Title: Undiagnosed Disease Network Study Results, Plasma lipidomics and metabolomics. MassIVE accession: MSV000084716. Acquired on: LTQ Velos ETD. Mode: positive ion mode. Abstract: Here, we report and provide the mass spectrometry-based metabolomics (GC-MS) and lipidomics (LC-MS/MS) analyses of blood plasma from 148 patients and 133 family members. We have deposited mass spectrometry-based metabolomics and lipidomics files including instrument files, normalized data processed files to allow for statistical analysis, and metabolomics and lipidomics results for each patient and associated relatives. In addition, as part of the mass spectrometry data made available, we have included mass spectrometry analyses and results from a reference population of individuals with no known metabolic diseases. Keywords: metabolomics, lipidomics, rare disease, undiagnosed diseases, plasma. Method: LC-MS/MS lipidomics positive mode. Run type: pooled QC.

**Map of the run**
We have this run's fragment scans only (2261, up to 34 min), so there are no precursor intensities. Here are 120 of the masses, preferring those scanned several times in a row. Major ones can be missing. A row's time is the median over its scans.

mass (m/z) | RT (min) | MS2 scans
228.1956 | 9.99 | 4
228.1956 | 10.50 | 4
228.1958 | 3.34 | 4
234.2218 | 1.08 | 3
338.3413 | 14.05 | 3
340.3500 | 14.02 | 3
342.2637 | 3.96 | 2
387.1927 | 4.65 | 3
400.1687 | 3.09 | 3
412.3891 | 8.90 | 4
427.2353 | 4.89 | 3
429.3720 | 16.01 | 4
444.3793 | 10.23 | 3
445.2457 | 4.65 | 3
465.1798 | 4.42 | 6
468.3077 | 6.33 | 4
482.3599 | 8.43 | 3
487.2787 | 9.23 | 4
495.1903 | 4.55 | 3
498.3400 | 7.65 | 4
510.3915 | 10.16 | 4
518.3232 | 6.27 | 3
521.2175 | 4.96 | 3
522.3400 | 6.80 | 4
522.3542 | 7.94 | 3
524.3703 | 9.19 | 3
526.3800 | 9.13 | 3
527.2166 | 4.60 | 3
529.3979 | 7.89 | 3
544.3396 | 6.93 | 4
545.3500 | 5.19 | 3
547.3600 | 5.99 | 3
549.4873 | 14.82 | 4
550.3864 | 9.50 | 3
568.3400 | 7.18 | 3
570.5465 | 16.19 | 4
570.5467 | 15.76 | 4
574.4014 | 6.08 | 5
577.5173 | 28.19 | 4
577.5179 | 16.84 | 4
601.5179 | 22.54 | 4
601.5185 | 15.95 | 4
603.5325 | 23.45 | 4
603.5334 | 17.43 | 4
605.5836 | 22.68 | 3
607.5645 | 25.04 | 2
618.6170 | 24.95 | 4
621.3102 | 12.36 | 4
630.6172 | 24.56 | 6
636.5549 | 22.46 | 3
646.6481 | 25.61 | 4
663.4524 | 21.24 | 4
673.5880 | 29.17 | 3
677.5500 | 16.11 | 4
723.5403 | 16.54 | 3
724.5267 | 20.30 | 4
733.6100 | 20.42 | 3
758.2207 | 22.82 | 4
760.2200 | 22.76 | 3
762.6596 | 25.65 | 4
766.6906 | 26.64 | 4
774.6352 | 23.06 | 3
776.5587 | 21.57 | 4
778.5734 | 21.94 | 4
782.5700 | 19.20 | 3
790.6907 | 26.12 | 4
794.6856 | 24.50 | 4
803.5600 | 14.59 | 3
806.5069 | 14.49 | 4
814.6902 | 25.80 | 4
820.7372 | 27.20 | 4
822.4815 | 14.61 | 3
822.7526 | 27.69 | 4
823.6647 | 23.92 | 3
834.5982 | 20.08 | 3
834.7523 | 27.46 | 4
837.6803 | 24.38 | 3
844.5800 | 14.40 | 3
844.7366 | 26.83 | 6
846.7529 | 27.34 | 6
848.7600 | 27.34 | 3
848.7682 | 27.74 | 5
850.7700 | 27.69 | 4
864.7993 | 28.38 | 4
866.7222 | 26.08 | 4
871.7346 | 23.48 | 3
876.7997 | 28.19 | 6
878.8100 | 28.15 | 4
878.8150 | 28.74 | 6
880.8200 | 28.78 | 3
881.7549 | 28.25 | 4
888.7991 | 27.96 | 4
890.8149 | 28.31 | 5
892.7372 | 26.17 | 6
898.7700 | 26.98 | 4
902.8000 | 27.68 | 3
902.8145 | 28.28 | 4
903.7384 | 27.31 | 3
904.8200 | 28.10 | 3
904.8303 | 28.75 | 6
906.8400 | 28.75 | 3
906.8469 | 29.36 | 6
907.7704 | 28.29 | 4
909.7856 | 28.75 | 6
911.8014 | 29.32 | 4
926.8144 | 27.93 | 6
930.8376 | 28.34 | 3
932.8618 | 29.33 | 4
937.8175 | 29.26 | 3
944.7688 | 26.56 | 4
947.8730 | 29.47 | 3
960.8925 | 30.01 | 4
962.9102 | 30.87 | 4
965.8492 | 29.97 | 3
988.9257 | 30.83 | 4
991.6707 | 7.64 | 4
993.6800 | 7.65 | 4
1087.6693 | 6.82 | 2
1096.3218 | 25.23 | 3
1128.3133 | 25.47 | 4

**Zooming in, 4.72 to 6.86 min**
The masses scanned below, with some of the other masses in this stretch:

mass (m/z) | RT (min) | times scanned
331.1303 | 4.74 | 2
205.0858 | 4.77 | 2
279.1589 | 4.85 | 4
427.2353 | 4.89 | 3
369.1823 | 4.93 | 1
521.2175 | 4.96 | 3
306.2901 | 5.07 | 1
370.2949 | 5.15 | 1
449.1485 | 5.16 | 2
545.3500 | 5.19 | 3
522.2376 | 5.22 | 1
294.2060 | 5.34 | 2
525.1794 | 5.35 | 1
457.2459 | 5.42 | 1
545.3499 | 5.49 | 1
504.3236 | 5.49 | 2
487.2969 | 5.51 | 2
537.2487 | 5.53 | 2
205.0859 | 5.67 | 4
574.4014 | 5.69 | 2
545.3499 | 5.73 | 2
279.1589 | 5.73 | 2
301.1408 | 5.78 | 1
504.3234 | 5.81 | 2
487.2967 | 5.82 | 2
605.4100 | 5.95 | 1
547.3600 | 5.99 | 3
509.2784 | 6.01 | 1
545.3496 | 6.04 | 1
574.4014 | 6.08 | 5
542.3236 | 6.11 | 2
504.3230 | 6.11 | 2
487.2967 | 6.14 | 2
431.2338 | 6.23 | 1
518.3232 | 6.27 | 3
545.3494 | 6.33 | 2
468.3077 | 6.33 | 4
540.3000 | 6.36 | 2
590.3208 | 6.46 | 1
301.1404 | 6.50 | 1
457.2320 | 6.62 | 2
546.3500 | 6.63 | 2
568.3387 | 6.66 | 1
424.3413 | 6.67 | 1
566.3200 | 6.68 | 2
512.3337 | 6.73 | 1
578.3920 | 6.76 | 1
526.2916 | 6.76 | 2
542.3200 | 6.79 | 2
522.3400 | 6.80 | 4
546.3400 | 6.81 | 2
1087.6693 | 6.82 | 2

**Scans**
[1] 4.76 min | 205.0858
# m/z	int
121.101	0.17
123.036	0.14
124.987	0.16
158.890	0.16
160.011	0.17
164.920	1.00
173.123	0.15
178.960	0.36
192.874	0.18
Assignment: Reads as inorganic or metal-containing ion. This scan alone may not settle the call.

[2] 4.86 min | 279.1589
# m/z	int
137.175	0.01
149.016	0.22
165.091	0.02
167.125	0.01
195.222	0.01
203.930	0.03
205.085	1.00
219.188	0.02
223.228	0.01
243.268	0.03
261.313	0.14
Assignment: Tentative composition C16H23O4+.
Assigned peaks:
205.085 = C12H13O3+

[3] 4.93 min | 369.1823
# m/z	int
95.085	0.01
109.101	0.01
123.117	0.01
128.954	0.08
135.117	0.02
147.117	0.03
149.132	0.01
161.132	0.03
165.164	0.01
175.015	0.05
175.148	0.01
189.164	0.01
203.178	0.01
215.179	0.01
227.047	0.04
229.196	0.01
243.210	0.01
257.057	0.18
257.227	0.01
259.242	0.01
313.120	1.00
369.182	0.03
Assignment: Losses from the precursor: C4H8 to 313.120. Tentative formulas, best first: C19H30O5P+ 0.55. The first would be C19H29O5P as [M+H]+. Assuming C19H30O5P+: fragment formulas: 313.120 C15H22O5P+, 257.057 C11H14O5P+, 175.015 C6H8O4P+.

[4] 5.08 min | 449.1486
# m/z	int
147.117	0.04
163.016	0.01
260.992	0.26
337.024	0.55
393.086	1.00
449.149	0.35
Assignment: Losses from the precursor: C4H8 to 393.086. Tentative formulas, best first: C19H31O8P2+ 0.17.

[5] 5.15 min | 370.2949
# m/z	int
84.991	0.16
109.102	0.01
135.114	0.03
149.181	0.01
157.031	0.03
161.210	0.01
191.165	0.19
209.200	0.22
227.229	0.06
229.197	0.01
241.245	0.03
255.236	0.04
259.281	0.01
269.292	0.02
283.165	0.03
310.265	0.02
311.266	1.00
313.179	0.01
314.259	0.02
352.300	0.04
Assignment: Ion formula C21H40NO4+; adduct and structure open. This scan alone may not settle the call. Much of the strong signal is not assigned to this ion.

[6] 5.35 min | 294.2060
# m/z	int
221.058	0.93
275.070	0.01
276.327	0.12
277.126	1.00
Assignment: Tentative composition C17H28NO3+. This scan alone may not settle the call. Much of the strong signal is not assigned to this ion.

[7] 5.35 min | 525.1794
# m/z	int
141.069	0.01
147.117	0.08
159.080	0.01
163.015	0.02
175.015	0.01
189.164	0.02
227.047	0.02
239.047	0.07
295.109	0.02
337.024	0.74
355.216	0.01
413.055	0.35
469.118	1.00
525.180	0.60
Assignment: Tentative composition C25H35O8P2+.
Structure candidates for C25H34O8P2 [M+H]+, most likely first:
CC(C)(C)c1ccc(OP2(=O)OCC3(COP(=O)(Oc4ccccc4)OC3)CO2)c(C(C)(C)C)c1 (in silico), p=0.13
none of these, p=0.87
Assigned peaks:
147.117 = C11H15+
239.047 = C11H12O4P+
337.024 = C11H15O8P2+
413.055 = C17H19O8P2+
469.118 = C21H27O8P2+
525.180 = C25H35O8P2+ (precursor)

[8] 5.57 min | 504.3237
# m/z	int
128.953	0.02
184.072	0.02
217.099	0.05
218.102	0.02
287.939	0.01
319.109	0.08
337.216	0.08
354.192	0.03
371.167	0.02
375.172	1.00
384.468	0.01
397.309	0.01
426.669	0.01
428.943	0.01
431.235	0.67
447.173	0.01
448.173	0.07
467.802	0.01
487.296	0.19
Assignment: Tentative composition C29H47NO4P+.
Structure candidates for C29H43O4P [M+NH4]+, most likely first:
CC(C)(C)c1cc2c(c(C(C)(C)C)c1)OP(=O)(O)Oc1c(cc(C(C)(C)C)cc1C(C)(C)C)C2, p=0.47
none of these, p=0.53
Assigned peaks:
217.099 = C10H18O3P+
319.109 = C17H20O4P+
375.172 = C21H28O4P+
431.235 = C25H36O4P+
487.296 = C29H44O4P+

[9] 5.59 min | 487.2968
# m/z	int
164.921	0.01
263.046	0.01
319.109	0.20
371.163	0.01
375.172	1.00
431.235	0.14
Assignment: [M+H]+ of C29H43O4P; best candidate, uncertain: CC(C)(C)c1cc2c(c(C(C)(C)C)c1)OP(=O)(O)Oc1c(cc(C(C)(C)C)cc1C(C)(C)C)C2.
Structure candidates for C29H43O4P [M+H]+, most likely first:
CC(C)(C)c1cc2c(c(C(C)(C)C)c1)OP(=O)(O)Oc1c(cc(C(C)(C)C)cc1C(C)(C)C)C2, p=0.53
CC(C)(C)c1ccc2c(C(C)(C)C)c1Cc1c(C(C)(C)C)ccc(c1C(C)(C)C)OP(=O)(O)O2, p=0.04
COP1(=O)Oc2c(cc(C(C)(C)C)cc2C(C)(C)C)-c2cc(C(C)(C)C)cc(C(C)(C)C)c2O1, p=0.04
CC(C)(C)c1cc2c(c(C(C)(C)C)c1)Cc1c(cc(C(C)(C)C)cc1C(C)(C)C)OP(=O)(O)O2, p=0.04
none of these, p=0.35
Assigned peaks:
319.109 = C17H20O4P+
375.172 = C21H28O4P+
431.235 = C25H36O4P+

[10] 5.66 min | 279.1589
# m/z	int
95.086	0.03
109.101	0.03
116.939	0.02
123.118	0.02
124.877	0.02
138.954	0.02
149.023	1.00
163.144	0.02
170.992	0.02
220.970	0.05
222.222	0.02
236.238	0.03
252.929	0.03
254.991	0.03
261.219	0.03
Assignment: Ion C16H23O4+, likely [M+H]+ of C16H22O4; structure open. Class: Benzene and substituted derivatives. This scan alone may not settle the call.
Assigned peaks:
149.023 = C8H5O3+

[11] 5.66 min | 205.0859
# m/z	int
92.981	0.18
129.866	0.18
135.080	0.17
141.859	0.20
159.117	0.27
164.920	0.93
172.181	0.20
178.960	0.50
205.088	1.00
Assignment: Reads as inorganic or metal-containing ion. This scan alone may not settle the call.

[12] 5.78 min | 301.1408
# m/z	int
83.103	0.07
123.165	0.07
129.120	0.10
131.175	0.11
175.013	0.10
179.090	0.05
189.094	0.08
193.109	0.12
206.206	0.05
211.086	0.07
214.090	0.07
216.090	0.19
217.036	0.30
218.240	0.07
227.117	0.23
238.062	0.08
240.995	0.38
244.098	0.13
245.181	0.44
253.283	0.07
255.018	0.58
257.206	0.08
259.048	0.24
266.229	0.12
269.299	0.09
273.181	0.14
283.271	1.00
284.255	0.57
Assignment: Tentative composition C16H22NaO4+. This scan alone may not settle the call. Much of the strong signal is not assigned to this ion.

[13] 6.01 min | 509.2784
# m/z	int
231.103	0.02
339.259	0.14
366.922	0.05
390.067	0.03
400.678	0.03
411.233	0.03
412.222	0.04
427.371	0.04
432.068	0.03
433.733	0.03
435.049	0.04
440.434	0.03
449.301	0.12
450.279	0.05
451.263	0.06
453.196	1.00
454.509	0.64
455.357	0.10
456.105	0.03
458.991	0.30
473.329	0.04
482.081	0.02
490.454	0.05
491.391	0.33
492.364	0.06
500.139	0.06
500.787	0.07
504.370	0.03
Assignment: Ion formula C29H43NaO4P+; adduct and structure open. This ion alone may not settle the call.

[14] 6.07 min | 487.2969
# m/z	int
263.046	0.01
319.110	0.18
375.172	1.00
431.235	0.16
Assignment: [M+H]+ of C29H43O4P; best candidate, uncertain: CC(C)(C)c1cc2c(c(C(C)(C)C)c1)OP(=O)(O)Oc1c(cc(C(C)(C)C)cc1C(C)(C)C)C2.
Structure candidates for C29H43O4P [M+H]+, most likely first:
CC(C)(C)c1cc2c(c(C(C)(C)C)c1)OP(=O)(O)Oc1c(cc(C(C)(C)C)cc1C(C)(C)C)C2, p=0.54
CC(C)(C)c1ccc2c(C(C)(C)C)c1Cc1c(C(C)(C)C)ccc(c1C(C)(C)C)OP(=O)(O)O2, p=0.04
COP1(=O)Oc2c(cc(C(C)(C)C)cc2C(C)(C)C)-c2cc(C(C)(C)C)cc(C(C)(C)C)c2O1, p=0.04
CC(C)(C)c1cc2c(c(C(C)(C)C)c1)Cc1c(cc(C(C)(C)C)cc1C(C)(C)C)OP(=O)(O)O2, p=0.04
none of these, p=0.34
Assigned peaks:
319.110 = C17H20O4P+
375.172 = C21H28O4P+
431.235 = C25H36O4P+

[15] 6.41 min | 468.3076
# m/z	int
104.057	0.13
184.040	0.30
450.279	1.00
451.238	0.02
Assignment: Ion formula C22H47NO7P+; adduct and structure open. This scan alone may not settle the call. Much of the strong signal is not assigned to this ion.

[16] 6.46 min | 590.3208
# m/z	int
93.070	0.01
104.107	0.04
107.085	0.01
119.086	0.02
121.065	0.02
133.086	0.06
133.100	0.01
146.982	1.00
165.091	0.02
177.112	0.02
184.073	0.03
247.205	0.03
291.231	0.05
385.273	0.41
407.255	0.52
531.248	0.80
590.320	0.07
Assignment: Probably LPC 22:6, C30H50NO7P, as [M+Na]+.
Assigned peaks:
146.982 = C2H5NaO4P+
291.231 = C19H31O2+
385.273 = C25H37O3+
531.248 = C27H41NaO7P+
590.320 = C30H50NNaO7P+ (precursor)

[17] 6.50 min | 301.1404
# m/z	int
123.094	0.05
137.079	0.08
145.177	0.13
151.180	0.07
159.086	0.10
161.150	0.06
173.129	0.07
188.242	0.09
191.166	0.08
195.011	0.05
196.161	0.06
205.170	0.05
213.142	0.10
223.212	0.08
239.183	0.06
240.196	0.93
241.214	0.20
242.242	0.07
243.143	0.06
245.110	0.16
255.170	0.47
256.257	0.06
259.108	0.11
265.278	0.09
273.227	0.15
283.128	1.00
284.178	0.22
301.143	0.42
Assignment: Ion formula C16H22NaO4+; adduct and structure open. This ion alone may not settle the call. Much of the strong signal is not assigned to this ion.

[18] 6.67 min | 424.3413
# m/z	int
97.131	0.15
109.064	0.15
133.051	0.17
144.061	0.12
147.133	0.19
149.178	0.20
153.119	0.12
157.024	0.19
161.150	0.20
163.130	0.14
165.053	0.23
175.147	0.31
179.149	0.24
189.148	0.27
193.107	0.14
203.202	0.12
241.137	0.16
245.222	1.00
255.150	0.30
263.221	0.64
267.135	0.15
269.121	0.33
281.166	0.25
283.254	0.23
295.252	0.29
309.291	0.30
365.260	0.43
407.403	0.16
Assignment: Tentative composition C25H46NO4+.

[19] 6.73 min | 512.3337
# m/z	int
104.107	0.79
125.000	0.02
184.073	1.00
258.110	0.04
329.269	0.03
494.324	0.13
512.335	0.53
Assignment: A weak lead: LPC 16:0;O, C24H50NO8P, [M+H]+.
Assigned peaks:
104.107 = C5H14NO+
184.073 = C5H15NO4P+
258.110 = C8H21NO6P+
494.324 = C24H49NO7P+
512.335 = C24H51NO8P+ (precursor)

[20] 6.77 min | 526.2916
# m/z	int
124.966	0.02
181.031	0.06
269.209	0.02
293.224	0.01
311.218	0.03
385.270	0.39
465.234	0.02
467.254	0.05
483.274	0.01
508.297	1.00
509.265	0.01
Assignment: Tentative composition C27H45NO7P+. This scan alone may not settle the call.

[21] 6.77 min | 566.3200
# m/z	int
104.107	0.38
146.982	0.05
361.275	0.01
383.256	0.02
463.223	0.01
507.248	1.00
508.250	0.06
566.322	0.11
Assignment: Probably LPC 20:4, C28H50NO7P, as [M+Na]+.
Assigned peaks:
104.107 = C5H14NO+
146.982 = C2H5NaO4P+
507.248 = C25H41NaO7P+
566.322 = C28H50NNaO7P+ (precursor)

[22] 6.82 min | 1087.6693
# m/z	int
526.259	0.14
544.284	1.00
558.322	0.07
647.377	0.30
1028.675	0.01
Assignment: Ion formula C56H101N2O14P2+; adduct and structure open. This scan alone may not settle the call. Much of the strong signal is not assigned to this ion.

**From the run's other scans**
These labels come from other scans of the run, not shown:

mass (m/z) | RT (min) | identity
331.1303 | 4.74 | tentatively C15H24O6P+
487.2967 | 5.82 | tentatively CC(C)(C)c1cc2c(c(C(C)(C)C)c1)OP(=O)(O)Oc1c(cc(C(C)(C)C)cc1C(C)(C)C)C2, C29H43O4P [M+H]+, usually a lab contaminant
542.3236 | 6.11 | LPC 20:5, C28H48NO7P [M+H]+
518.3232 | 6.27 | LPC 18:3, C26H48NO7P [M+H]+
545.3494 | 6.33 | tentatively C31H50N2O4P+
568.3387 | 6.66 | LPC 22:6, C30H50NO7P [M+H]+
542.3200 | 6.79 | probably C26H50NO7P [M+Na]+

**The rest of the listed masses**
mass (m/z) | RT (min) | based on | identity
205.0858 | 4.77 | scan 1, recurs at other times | probably an inorganic or metal-containing ion (perhaps background, or a peak's tail)
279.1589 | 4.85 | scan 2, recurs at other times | tentatively C16H23O4+ (perhaps background, or a peak's tail)
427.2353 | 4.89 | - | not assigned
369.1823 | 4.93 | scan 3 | not assigned
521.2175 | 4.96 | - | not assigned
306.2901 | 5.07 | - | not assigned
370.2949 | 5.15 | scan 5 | probably C21H40NO4+ (the spectrum may be mixed)
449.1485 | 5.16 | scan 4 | not assigned
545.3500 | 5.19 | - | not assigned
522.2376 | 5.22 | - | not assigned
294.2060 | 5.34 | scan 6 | tentatively C17H28NO3+ (the spectrum may be mixed)
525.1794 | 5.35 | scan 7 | tentatively C25H35O8P2+
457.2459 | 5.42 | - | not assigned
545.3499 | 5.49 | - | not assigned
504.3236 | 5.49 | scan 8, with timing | probably [M+NH4]+ of the molecule that gives 487.2969 (C29H43O4P), usually a lab contaminant
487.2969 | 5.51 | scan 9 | tentatively CC(C)(C)c1cc2c(c(C(C)(C)C)c1)OP(=O)(O)Oc1c(cc(C(C)(C)C)cc1C(C)(C)C)C2, C29H43O4P [M+H]+, usually a lab contaminant
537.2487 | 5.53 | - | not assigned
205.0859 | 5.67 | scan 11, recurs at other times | probably an inorganic or metal-containing ion (perhaps background, or a peak's tail)
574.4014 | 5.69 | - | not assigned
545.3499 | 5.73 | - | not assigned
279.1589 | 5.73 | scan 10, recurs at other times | probably C16H22O4 [M+H]+ (perhaps background, or a peak's tail)
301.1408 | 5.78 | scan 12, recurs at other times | tentatively C16H22NaO4+ (the spectrum may be mixed) (perhaps background, or a peak's tail)
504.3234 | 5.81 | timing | probably [M+NH4]+ of the molecule that gives 487.2967 (C29H43O4P), usually a lab contaminant
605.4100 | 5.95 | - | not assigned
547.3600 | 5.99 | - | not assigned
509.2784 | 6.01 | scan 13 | probably C29H43NaO4P+
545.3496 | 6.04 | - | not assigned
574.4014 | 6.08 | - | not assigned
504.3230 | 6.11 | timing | probably [M+NH4]+ of the molecule that gives 487.2967 (C29H43O4P), usually a lab contaminant
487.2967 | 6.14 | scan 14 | tentatively CC(C)(C)c1cc2c(c(C(C)(C)C)c1)OP(=O)(O)Oc1c(cc(C(C)(C)C)cc1C(C)(C)C)C2, C29H43O4P [M+H]+, usually a lab contaminant
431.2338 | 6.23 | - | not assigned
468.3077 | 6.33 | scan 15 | probably C22H47NO7P+ (the spectrum may be mixed)
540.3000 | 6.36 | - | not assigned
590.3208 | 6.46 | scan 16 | likely LPC 22:6, C30H50NO7P [M+Na]+
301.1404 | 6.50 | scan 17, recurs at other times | probably C16H22NaO4+ (the spectrum may be mixed) (perhaps background, or a peak's tail)
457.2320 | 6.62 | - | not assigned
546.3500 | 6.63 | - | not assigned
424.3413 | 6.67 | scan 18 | tentatively C25H46NO4+
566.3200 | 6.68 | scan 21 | likely LPC 20:4, C28H50NO7P [M+Na]+
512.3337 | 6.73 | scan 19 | tentatively LPC 16:0;O, C24H50NO8P [M+H]+
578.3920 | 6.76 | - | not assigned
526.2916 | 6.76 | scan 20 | tentatively C27H45NO7P+
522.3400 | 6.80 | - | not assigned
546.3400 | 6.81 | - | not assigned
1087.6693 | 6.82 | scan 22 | probably C56H101N2O14P2+ (the spectrum may be mixed)

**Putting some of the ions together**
- At 5.51 min, 2 masses probably come from one molecule, tentatively CC(C)(C)c1cc2c(c(C(C)(C)C)c1)OP(=O)(O)Oc1c(cc(C(C)(C)C)cc1C(C)(C)C)C2 (C29H43O4P), usually a lab contaminant: 487.2969 [M+H]+ and 504.3236 [M+NH4]+.
- At 5.82 min, 2 masses probably come from one molecule, tentatively CC(C)(C)c1cc2c(c(C(C)(C)C)c1)OP(=O)(O)Oc1c(cc(C(C)(C)C)cc1C(C)(C)C)C2 (C29H43O4P), usually a lab contaminant: 487.2967 [M+H]+ and 504.3234 [M+NH4]+.
- At 6.14 min, 2 masses probably come from one molecule, tentatively CC(C)(C)c1cc2c(c(C(C)(C)C)c1)OP(=O)(O)Oc1c(cc(C(C)(C)C)cc1C(C)(C)C)C2 (C29H43O4P), usually a lab contaminant: 487.2967 [M+H]+ and 504.3230 [M+NH4]+.